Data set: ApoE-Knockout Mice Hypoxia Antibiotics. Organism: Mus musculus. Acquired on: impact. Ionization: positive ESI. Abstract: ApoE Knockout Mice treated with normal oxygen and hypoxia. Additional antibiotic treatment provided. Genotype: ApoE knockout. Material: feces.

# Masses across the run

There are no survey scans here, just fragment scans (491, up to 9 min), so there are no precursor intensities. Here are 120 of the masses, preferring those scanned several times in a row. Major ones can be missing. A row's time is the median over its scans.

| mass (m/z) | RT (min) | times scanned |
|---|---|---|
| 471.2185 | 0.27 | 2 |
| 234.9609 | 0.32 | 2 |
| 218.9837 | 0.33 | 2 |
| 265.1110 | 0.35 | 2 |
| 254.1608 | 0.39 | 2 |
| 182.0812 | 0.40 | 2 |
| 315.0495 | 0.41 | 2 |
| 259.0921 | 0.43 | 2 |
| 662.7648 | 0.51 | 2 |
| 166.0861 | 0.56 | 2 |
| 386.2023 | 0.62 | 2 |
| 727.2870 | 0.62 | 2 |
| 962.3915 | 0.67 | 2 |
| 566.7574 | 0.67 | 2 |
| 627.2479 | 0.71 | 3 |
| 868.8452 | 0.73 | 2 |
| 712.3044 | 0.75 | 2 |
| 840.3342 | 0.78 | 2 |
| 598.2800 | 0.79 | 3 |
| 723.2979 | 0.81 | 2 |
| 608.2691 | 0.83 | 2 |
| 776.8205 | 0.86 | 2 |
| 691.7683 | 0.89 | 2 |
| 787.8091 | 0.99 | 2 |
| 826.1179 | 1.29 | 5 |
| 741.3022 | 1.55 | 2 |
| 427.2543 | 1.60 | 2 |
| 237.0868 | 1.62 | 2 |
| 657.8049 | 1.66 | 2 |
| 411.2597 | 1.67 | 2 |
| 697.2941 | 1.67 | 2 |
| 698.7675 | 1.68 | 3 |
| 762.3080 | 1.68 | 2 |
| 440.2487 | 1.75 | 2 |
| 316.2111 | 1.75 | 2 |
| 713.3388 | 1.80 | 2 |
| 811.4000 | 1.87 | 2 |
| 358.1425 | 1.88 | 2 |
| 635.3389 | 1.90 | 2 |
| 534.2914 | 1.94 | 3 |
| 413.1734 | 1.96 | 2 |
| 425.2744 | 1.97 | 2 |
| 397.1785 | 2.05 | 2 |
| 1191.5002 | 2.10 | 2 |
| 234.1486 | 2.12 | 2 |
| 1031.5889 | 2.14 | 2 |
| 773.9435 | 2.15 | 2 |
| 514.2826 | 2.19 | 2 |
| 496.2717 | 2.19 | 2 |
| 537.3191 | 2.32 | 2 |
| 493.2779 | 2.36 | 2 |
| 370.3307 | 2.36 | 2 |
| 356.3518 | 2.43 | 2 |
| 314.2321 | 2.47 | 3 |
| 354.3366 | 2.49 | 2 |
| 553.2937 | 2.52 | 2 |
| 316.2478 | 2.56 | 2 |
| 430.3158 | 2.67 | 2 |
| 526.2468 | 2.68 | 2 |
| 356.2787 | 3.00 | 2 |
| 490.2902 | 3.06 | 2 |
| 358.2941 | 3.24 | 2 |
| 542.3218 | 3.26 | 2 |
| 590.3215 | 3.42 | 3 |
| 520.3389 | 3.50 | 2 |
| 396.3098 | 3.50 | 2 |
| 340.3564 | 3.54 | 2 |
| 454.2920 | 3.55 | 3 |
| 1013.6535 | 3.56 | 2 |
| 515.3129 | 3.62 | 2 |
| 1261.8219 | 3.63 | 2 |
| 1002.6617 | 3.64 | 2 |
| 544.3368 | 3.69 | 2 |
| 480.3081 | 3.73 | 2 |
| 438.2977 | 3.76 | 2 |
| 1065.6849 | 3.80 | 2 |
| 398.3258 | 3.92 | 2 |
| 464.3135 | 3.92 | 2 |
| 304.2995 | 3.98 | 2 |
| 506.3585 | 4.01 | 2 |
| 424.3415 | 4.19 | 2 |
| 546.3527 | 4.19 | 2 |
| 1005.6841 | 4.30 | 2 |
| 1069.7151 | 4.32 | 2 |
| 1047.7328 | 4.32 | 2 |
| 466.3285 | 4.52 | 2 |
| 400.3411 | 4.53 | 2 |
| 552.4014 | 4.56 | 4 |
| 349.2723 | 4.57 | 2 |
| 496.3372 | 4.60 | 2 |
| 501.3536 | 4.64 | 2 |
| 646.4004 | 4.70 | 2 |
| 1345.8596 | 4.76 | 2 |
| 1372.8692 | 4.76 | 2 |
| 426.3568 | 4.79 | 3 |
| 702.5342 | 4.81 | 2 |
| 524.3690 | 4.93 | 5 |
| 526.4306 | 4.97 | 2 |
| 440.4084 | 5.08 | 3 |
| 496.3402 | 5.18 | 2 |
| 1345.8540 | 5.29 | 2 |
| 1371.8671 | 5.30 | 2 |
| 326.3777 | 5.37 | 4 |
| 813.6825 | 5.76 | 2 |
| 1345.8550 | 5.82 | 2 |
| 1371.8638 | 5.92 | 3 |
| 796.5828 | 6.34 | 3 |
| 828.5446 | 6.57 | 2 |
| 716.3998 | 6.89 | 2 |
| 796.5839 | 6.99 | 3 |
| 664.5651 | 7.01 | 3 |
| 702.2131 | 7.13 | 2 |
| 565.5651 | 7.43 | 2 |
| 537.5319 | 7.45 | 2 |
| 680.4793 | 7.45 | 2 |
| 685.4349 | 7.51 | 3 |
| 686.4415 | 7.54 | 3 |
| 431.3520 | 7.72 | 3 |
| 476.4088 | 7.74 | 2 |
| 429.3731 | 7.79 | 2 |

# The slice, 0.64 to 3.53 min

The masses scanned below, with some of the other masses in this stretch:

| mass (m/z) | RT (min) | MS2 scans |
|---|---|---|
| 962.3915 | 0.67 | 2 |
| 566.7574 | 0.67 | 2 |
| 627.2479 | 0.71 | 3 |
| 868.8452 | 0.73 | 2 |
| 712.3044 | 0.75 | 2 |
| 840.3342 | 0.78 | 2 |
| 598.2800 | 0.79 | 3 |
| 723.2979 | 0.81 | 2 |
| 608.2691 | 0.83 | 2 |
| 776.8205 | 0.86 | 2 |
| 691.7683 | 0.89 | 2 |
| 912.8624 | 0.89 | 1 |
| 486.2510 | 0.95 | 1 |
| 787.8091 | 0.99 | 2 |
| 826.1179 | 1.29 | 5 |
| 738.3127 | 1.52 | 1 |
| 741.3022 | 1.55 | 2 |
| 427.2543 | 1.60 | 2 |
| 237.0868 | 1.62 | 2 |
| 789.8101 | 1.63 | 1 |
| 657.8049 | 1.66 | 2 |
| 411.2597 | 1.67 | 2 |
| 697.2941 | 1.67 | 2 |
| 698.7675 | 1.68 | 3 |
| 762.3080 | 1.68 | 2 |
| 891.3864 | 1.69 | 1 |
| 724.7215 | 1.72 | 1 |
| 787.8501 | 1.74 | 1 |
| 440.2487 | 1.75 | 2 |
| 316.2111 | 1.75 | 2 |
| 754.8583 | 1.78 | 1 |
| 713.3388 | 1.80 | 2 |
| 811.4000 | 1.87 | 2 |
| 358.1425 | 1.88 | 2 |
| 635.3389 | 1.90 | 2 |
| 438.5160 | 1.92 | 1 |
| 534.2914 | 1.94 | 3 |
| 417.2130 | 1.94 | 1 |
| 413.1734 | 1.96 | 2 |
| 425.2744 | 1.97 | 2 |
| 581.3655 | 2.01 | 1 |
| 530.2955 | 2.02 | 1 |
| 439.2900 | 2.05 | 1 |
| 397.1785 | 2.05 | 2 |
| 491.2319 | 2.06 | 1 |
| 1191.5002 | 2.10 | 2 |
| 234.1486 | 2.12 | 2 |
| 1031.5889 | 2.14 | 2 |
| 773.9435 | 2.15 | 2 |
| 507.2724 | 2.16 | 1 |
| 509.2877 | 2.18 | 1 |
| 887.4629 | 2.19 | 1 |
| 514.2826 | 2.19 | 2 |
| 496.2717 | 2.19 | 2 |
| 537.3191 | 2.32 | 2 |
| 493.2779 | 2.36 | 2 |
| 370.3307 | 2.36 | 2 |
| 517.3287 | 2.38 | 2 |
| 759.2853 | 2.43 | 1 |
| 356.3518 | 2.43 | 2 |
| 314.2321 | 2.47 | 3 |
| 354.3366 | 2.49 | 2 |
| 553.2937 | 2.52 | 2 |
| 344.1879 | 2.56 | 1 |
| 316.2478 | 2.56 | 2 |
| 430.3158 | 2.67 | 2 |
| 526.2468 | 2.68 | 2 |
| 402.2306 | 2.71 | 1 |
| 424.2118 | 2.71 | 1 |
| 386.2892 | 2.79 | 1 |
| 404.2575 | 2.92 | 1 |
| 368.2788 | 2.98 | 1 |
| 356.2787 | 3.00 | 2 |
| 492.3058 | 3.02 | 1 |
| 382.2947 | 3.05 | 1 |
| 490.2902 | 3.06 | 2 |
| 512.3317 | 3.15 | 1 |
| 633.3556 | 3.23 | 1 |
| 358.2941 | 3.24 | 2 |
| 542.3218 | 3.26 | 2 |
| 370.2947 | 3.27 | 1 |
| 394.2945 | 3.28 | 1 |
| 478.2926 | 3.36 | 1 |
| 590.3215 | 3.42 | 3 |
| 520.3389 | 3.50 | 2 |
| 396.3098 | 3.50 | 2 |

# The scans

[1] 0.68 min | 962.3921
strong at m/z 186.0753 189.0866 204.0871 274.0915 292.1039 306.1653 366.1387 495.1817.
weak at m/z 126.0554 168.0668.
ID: Small ions: 126.0554 C6H8NO2+.

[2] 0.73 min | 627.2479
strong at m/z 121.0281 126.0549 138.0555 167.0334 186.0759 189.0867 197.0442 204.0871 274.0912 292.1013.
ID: Small ions: 138.0555 C7H8NO2+, 126.0549 C6H8NO2+.

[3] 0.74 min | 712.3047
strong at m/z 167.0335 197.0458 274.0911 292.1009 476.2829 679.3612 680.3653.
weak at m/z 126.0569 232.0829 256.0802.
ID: Not annotated.

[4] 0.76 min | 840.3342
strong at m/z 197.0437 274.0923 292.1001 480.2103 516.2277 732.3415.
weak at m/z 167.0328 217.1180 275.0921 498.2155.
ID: Losses from the precursor: C12H20O10 to 516.2277.

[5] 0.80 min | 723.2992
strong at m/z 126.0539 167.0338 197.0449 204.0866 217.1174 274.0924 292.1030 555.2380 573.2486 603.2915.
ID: Unknown.

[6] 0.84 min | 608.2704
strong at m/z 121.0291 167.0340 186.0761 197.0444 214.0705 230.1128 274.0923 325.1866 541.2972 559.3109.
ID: No annotation.

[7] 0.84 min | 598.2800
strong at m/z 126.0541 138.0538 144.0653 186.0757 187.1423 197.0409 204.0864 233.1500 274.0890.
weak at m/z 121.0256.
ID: Ion C24H44N3O14+, likely [M+H]+ of C24H43N3O14; structure open. This scan alone may not settle the call.
Peak formulas, by exact mass: 233.1500 C10H21N2O4+; 204.0864 C8H14NO5+; 197.0409 C4H9N2O7+; 186.0757 C8H12NO4+; 144.0653 C6H10NO3+; 126.0541 C6H8NO2+

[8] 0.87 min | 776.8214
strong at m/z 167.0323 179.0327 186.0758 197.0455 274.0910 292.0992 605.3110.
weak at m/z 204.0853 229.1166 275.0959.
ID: Unassigned.

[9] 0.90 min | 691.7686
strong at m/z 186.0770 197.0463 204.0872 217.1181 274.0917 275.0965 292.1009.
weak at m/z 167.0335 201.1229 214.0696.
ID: No confident match or formula.

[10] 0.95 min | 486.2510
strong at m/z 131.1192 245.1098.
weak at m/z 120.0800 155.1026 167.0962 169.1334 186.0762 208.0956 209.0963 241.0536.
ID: Small ions: 169.1334 C9H17N2O+, 120.0800 C8H10N+.

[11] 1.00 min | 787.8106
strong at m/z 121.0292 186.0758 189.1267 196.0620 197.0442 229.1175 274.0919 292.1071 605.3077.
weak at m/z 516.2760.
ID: Unassigned.

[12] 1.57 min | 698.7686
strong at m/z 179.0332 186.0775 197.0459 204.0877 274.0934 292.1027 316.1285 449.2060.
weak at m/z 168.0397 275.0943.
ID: Small ions: 168.0397 C6H6N3O3+.

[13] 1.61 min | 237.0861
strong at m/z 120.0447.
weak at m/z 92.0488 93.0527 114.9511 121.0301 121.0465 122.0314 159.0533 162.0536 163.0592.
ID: [M+H]+ of C11H12N2O4; best candidate, uncertain: 2-[(4-acetamidobenzoyl)amino]acetic acid, CC(=O)Nc1ccc(C(=O)NCC(=O)O)cc1. Class: Benzene and substituted derivatives. This scan alone may not settle the call.
Ranked candidates for C11H12N2O4 [M+H]+: 0.68 2-[(4-acetamidobenzoyl)amino]acetic acid, CC(=O)Nc1ccc(C(=O)NCC(=O)O)cc1; 0.32 not listed
Peak formulas, by exact mass: 120.0447 C7H6NO+ (loss of C4H7NO3); 92.0488 C6H6N+ (loss of C5H7NO4)

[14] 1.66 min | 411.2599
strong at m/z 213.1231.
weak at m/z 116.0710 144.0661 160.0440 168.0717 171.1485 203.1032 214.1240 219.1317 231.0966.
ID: [M+H]+ of C20H34N4O5; a weak lead is CC(C)C(N)C(=O)NC(C(=O)N1CCCC1C(=O)N1CCCC1C(=O)O)C(C)C or something close to it.
Peak formulas, by exact mass: 231.0966 C9H15N2O5+ (loss of C11H20N2); 213.1231 C10H17N2O3+ (loss of C10H18N2O2); 203.1032 C8H15N2O4+; 171.1485 C9H19N2O+; 144.0661 C6H10NO3+; 116.0710 C5H10NO2+

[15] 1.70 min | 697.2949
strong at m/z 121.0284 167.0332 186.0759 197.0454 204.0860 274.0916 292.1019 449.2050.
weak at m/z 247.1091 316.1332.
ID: Candidate ion formulas, none certain: C29H50N2O15P+ 0.08.

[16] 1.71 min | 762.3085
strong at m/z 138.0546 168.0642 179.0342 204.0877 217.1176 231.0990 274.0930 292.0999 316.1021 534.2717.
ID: No confident match or formula.

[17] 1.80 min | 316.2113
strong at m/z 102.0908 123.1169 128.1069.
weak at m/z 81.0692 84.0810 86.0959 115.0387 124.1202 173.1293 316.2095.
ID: Best ion formula, uncertain: C16H30NO5+.
Ranked candidates for C16H29NO5 [M+H]+: 0.15 COC(=O)CCC(=O)OCCN1C(C)(C)CC(O)CC1(C)C; 0.85 not listed
Peak formulas, by exact mass: 316.2095 precursor; 128.1069 C7H14NO+ (loss of C9H16O4); 123.1169 C9H15+ (loss of C7H15NO5); 115.0387 C5H7O3+; 102.0908 C5H12NO+; 86.0959 C5H12N+; 84.0810 C5H10N+; 81.0692 C6H9+

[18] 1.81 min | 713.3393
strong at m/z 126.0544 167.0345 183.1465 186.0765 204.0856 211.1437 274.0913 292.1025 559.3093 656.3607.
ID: Not annotated.

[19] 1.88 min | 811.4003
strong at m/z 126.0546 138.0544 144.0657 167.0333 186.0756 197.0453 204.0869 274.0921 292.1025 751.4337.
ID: Small ions: 144.0657 C6H10NO3+.

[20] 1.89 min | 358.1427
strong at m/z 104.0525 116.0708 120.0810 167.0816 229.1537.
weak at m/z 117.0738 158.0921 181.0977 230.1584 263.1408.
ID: Ion C15H24N3O5S+, likely [M+H]+ of C15H23N3O5S; structure open. This scan alone may not settle the call.
Peak formulas, by exact mass: 229.1537 C11H21N2O3+ (loss of C4H3NO2S); 181.0977 C9H13N2O2+ (loss of C6H11NO3S); 167.0816 C8H11N2O2+ (loss of C7H13NO3S); 158.0921 C6H12N3O2+; 120.0810 C8H10N+; 116.0708 C5H10NO2+; 104.0525 C4H10NS+

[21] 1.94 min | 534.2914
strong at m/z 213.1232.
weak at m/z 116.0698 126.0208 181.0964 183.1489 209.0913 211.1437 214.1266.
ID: Ion C26H40N5O7+, likely [M+H]+ of C26H39N5O7; structure open.
Ranked candidates for C26H39N5O7 [M+H]+: 0.11 CC(C)CC(NC(=O)C1CCCN1C(=O)C1CCC(=O)N1)C(=O)N1CCCC1C(=O)N1CCCC1C(=O)O (in silico); 0.05 CCC(C)C(NC(=O)C1CCCN1C(=O)C1CCC(=O)N1)C(=O)N1CCCC1C(=O)N1CCCC1C(=O)O (in silico); 0.84 not listed
Peak formulas, by exact mass: 213.1232 C10H17N2O3+; 211.1437 C11H19N2O2+; 209.0913 C10H13N2O3+; 183.1489 C10H19N2O+; 181.0964 C9H13N2O2+; 116.0698 C5H10NO2+

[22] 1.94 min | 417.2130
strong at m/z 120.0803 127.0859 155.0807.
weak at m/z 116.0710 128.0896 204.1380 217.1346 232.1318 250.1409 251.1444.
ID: Ion C21H29N4O5+, likely [M+H]+ of C21H28N4O5; structure open.
Ranked candidates for C21H28N4O5 [M+H]+: 0.22 NCC(=O)N1CCCC1C(=O)NC(Cc1ccccc1)C(=O)N1CCCC1C(=O)O (in silico); 0.78 not listed
Peak formulas, by exact mass: 250.1409 C12H18N4O2+•; 204.1380 C13H18NO+; 155.0807 C7H11N2O2+; 127.0859 C6H11N2O+; 120.0803 C8H10N+; 116.0710 C5H10NO2+

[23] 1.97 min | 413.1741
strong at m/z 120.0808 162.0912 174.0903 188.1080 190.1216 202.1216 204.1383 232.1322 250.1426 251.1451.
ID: Best ion formula, uncertain: C19H29N2O6S+. This scan alone may not settle the call.
Peak formulas, by exact mass: 250.1426 C14H20NO3+ (loss of C5H9NO3S); 232.1322 C14H18NO2+ (loss of C5H11NO4S); 204.1383 C13H18NO+; 202.1216 C13H16NO+; 190.1216 C12H16NO+; 174.0903 C11H12NO+; 162.0912 C10H12NO+; 120.0808 C8H10N+

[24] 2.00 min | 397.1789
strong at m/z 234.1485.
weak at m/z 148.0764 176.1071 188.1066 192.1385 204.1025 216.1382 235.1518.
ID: Best ion formula, uncertain: C19H29N2O5S+.
Peak formulas, by exact mass: 234.1485 C14H20NO2+ (loss of C5H9NO3S); 216.1382 C14H18NO+ (loss of C5H11NO4S); 204.1025 C12H14NO2+ (loss of C7H15NO3S); 192.1385 C12H18NO+; 188.1066 C12H14NO+; 176.1071 C11H14NO+; 148.0764 C9H10NO+

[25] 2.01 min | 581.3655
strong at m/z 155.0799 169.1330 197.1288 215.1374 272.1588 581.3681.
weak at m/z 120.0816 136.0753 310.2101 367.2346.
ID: Ion C28H49N6O7+, likely [M+H]+ of C28H48N6O7; structure open.
Ranked candidates for C28H48N6O7 [M+H]+: 0.19 CC(C)CC(NC(=O)C(NC(=O)C1CCCN1)C(C)C)C(=O)NCC(=O)N1CCCC1C(=O)NC(C(=O)O)C(C)C; 0.81 not listed
Peak formulas, by exact mass: 581.3681 precursor; 367.2346 C18H31N4O4+; 272.1588 C10H20N6O3+•; 197.1288 C10H17N2O2+; 169.1330 C9H17N2O+; 155.0799 C5H9N5O+•; 136.0753 C8H10NO+; 120.0816 C8H10N+

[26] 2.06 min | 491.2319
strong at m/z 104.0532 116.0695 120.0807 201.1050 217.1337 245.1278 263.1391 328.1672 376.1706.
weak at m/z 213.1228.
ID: Ion C24H35N4O5S+, likely [M+H]+ of C24H34N4O5S; structure open.
Ranked candidates for C24H34N4O5S [M+H]+: 0.12 CSCCC(N)C(=O)N1CCCC1C(=O)NC(Cc1ccccc1)C(=O)N1CCCC1C(=O)O (in silico); 0.88 not listed
Peak formulas, by exact mass: 328.1672 C15H26N3O3S+ (loss of C9H9NO2); 263.1391 C14H19N2O3+; 245.1278 C14H17N2O2+; 217.1337 C13H17N2O+; 213.1228 C10H17N2O3+; 201.1050 C9H17N2OS+; 120.0807 C8H10N+; 104.0532 C4H10NS+

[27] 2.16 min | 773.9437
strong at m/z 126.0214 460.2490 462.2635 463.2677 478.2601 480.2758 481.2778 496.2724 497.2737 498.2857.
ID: Not annotated.

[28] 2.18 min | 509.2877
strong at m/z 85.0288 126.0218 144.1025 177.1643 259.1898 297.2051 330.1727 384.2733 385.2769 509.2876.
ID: Ion C23H45N2O8S+, likely [M+H]+ of C23H44N2O8S; structure open.
Ranked candidates for C23H44N2O8S [M+H]+: 0.22 C[N+](C)(C)CC(CC(=O)[O-])OC(=O)CCCCCCCCCCCCC(=O)NCCS(=O)(=O)O (in silico); 0.78 not listed
Peak formulas, by exact mass: 509.2876 precursor; 384.2733 C21H38NO5+ (loss of C2H7NO3S); 330.1727 C16H28NO4S+ (loss of C7H17NO4); 297.2051 C17H29O4+; 259.1898 C14H27O4+; 177.1643 C13H21+; 144.1025 C7H14NO2+; 126.0218 C2H8NO3S+; 85.0288 C4H5O2+

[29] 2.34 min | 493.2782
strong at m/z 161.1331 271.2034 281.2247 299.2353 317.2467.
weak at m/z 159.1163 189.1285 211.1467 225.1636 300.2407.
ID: Best ion formula, uncertain: C27H41O8+. This scan alone may not settle the call.
Peak formulas, by exact mass: 317.2467 C21H33O2+ (loss of C6H8O6); 299.2353 C21H31O+ (loss of C6H10O7); 281.2247 C21H29+; 225.1636 C17H21+; 161.1331 C12H17+; 159.1163 C12H15+

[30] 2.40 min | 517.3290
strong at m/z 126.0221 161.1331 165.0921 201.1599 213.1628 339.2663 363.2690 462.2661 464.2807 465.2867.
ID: The ion is C26H49N2O6S+. Class: Steroids and steroid derivatives.
Ranked candidates for C26H45NO6S [M+NH4]+: 0.28 Taurodeoxycholic acid, CC(CCC(=O)NCCS(=O)(=O)O)C1CCC2C3CCC4CC(O)CCC4(C)C3CC(O)C12C; 0.07 CC(CCC(=O)NCCS(=O)(=O)O)C1CCC2C3C(O)CC4C(O)CCCC4(C)C3CCC12C; 0.07 CC(CCC(=O)NCCS(=O)(=O)O)C1CCC2C1C(C)CC1C2C(O)CC2CC(O)CCC21C; 0.58 not listed
Peak formulas, by exact mass: 464.2807 C26H42NO4S+ (loss of 2 H2O + NH3); 339.2663 C24H35O+; 213.1628 C16H21+; 201.1599 C10H21N2O2+; 161.1331 C12H17+; 126.0221 C2H8NO3S+

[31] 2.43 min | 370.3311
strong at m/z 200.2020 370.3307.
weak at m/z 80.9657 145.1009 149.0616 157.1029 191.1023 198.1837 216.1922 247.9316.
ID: Best ion formula, uncertain: C22H44NO3+. This scan alone may not settle the call.

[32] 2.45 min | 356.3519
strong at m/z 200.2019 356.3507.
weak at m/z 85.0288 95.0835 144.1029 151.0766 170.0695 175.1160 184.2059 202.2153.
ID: The ion is C22H46NO2+.

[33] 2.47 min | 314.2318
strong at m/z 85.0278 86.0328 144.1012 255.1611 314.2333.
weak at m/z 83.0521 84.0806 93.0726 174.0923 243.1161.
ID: The ion is C17H32NO4+.
Peak formulas, by exact mass: 314.2333 precursor; 144.1012 C7H14NO2+ (loss of C10H18O2); 85.0278 C4H5O2+; 84.0806 C5H10N+

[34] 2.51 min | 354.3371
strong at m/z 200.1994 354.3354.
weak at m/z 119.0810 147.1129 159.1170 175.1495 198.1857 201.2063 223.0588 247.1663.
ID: The ion is C22H44NO2+. This scan alone may not settle the call.

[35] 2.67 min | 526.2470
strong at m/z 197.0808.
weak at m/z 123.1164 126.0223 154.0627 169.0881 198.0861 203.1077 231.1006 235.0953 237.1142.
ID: Small ions: 123.1164 C9H15+.

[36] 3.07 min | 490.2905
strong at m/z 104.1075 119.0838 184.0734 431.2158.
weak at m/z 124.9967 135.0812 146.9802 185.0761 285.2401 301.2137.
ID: Best ion formula, uncertain: C22H46NNaO7P+.
Peak formulas, by exact mass: 431.2158 C19H37NaO7P+ (loss of C3H9N); 135.0812 C9H11O+; 104.1075 C5H14NO+

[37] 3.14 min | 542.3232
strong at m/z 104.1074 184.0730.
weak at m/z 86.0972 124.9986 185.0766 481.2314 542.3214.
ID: Ion C28H49NO7P+, likely [M+H]+ of C28H48NO7P; structure open. Class: Glycerophospholipids. This scan alone may not settle the call.
Peak formulas, by exact mass: 542.3214 precursor; 184.0730 C5H15NO4P+; 104.1074 C5H14NO+; 86.0972 C5H12N+

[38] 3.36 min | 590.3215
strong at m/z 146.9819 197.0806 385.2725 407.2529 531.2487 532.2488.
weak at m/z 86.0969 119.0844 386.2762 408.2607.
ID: Probably LPC 22:6, C30H50NO7P, as [M+Na]+.
Peak formulas, by exact mass: 531.2487 C27H41NaO7P+ (loss of C3H9N); 407.2529 C18H41NaO6P+ (loss of C12H9NO); 197.0806 C10H13O4+; 146.9819 C2H5NaO4P+; 119.0844 C9H11+; 86.0969 C5H12N+

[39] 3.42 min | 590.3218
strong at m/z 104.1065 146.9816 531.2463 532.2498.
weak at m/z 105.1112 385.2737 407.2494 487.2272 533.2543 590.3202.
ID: Tentatively the lipid LPC 22:6 (C30H50NO7P, [M+Na]+).
Peak formulas, by exact mass: 590.3202 precursor; 531.2463 C27H41NaO7P+ (loss of C3H9N); 385.2737 C25H37O3+; 146.9816 C2H5NaO4P+; 104.1065 C5H14NO+

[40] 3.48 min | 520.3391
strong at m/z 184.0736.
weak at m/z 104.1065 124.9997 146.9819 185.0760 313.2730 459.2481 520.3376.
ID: Tentatively the lipid LPC 18:2 (C26H50NO7P, [M+H]+).
Peak formulas, by exact mass: 520.3376 precursor; 313.2730 C19H37O3+; 184.0736 C5H15NO4P+; 124.9997 C2H6O4P+; 104.1065 C5H14NO+

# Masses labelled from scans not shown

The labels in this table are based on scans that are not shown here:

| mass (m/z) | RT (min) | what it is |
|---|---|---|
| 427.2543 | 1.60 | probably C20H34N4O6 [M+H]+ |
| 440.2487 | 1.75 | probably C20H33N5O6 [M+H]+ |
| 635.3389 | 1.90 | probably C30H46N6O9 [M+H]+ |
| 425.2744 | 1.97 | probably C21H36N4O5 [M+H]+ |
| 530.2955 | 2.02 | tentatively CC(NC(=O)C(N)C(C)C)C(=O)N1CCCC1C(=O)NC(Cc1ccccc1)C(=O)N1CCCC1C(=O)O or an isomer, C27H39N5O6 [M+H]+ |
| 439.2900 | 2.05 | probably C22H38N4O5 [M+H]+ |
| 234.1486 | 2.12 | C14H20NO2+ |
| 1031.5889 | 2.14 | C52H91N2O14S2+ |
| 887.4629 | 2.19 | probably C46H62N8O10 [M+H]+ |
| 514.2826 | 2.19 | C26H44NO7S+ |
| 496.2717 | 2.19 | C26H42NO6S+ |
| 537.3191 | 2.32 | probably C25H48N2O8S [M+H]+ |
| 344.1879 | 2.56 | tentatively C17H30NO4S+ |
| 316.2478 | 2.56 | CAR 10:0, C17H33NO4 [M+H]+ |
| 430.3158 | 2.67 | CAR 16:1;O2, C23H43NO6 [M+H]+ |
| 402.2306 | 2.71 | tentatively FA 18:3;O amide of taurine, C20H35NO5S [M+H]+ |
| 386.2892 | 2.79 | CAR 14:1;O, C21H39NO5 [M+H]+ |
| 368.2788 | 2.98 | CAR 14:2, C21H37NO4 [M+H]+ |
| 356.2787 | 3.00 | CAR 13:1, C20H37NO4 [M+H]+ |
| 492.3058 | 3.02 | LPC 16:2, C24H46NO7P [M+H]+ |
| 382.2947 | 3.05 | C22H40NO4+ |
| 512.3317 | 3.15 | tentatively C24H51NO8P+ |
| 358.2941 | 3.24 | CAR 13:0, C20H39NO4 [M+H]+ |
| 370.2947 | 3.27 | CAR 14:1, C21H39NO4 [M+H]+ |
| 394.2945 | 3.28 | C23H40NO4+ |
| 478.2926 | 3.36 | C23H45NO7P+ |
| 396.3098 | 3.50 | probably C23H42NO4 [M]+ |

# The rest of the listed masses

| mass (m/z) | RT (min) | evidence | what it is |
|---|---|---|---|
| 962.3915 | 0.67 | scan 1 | unlabelled |
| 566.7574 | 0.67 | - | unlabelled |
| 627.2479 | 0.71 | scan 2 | unlabelled |
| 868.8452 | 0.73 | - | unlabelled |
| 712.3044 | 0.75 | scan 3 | unlabelled |
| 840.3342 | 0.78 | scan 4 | unlabelled |
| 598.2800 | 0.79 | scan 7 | probably C24H43N3O14 [M+H]+ |
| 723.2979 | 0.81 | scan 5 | unlabelled |
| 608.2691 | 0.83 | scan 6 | unlabelled |
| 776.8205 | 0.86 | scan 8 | unlabelled |
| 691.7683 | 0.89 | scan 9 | unlabelled |
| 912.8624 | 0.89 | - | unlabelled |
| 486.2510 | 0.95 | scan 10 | unlabelled |
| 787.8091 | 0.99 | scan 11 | unlabelled |
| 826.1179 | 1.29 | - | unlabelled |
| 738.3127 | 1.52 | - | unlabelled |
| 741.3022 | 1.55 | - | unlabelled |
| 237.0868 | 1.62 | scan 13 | tentatively 2-[(4-acetamidobenzoyl)amino]acetic acid, C11H12N2O4 [M+H]+ |
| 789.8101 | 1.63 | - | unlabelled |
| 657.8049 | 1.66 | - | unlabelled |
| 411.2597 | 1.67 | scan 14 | tentatively CC(C)C(N)C(=O)NC(C(=O)N1CCCC1C(=O)N1CCCC1C(=O)O)C(C)C or an isomer, C20H34N4O5 [M+H]+ |
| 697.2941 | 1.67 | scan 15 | unlabelled |
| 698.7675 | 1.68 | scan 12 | unlabelled |
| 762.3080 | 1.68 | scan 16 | unlabelled |
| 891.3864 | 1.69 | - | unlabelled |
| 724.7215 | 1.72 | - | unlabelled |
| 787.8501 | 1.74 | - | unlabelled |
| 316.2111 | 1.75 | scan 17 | tentatively C16H30NO5+ |
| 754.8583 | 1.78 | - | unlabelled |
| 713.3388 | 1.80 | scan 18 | unlabelled |
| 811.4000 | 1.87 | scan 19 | unlabelled |
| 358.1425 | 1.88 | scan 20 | probably C15H23N3O5S [M+H]+ |
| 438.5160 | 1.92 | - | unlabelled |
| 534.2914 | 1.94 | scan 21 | probably C26H39N5O7 [M+H]+ |
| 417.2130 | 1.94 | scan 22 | probably C21H28N4O5 [M+H]+ |
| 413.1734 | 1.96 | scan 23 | tentatively C19H29N2O6S+ |
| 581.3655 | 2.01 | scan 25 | probably C28H48N6O7 [M+H]+ |
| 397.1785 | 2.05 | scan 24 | tentatively C19H29N2O5S+ |
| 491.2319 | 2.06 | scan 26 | probably C24H34N4O5S [M+H]+ |
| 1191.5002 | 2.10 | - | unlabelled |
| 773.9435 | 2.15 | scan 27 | unlabelled |
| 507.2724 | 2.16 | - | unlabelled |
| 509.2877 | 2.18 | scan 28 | probably C23H44N2O8S [M+H]+ |
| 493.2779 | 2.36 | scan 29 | tentatively C27H41O8+ |
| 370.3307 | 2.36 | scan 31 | tentatively C22H44NO3+ |
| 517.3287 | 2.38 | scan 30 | C26H49N2O6S+ |
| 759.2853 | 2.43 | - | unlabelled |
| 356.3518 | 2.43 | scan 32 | probably C22H46NO2+ |
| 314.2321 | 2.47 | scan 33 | C17H32NO4+ |
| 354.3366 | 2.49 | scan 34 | probably C22H44NO2+ |
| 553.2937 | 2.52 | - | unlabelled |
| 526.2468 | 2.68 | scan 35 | unlabelled |
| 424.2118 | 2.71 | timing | probably [M+Na]+ of the molecule that gives 402.2306 (tentatively FA 18:3;O amide of taurine) |
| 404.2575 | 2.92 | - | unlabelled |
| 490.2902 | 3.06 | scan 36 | tentatively C22H46NNaO7P+ |
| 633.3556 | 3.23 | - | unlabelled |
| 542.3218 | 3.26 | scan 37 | probably C28H48NO7P [M+H]+ |
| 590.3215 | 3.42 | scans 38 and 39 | likely LPC 22:6, C30H50NO7P [M+Na]+ |
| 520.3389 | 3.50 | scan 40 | tentatively LPC 18:2, C26H50NO7P [M+H]+ |

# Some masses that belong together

- At 2.71 min, 2 masses probably come from one molecule, tentatively FA 18:3;O amide of taurine (C20H35NO5S): 402.2306 [M+H]+ and 424.2118 [M+Na]+.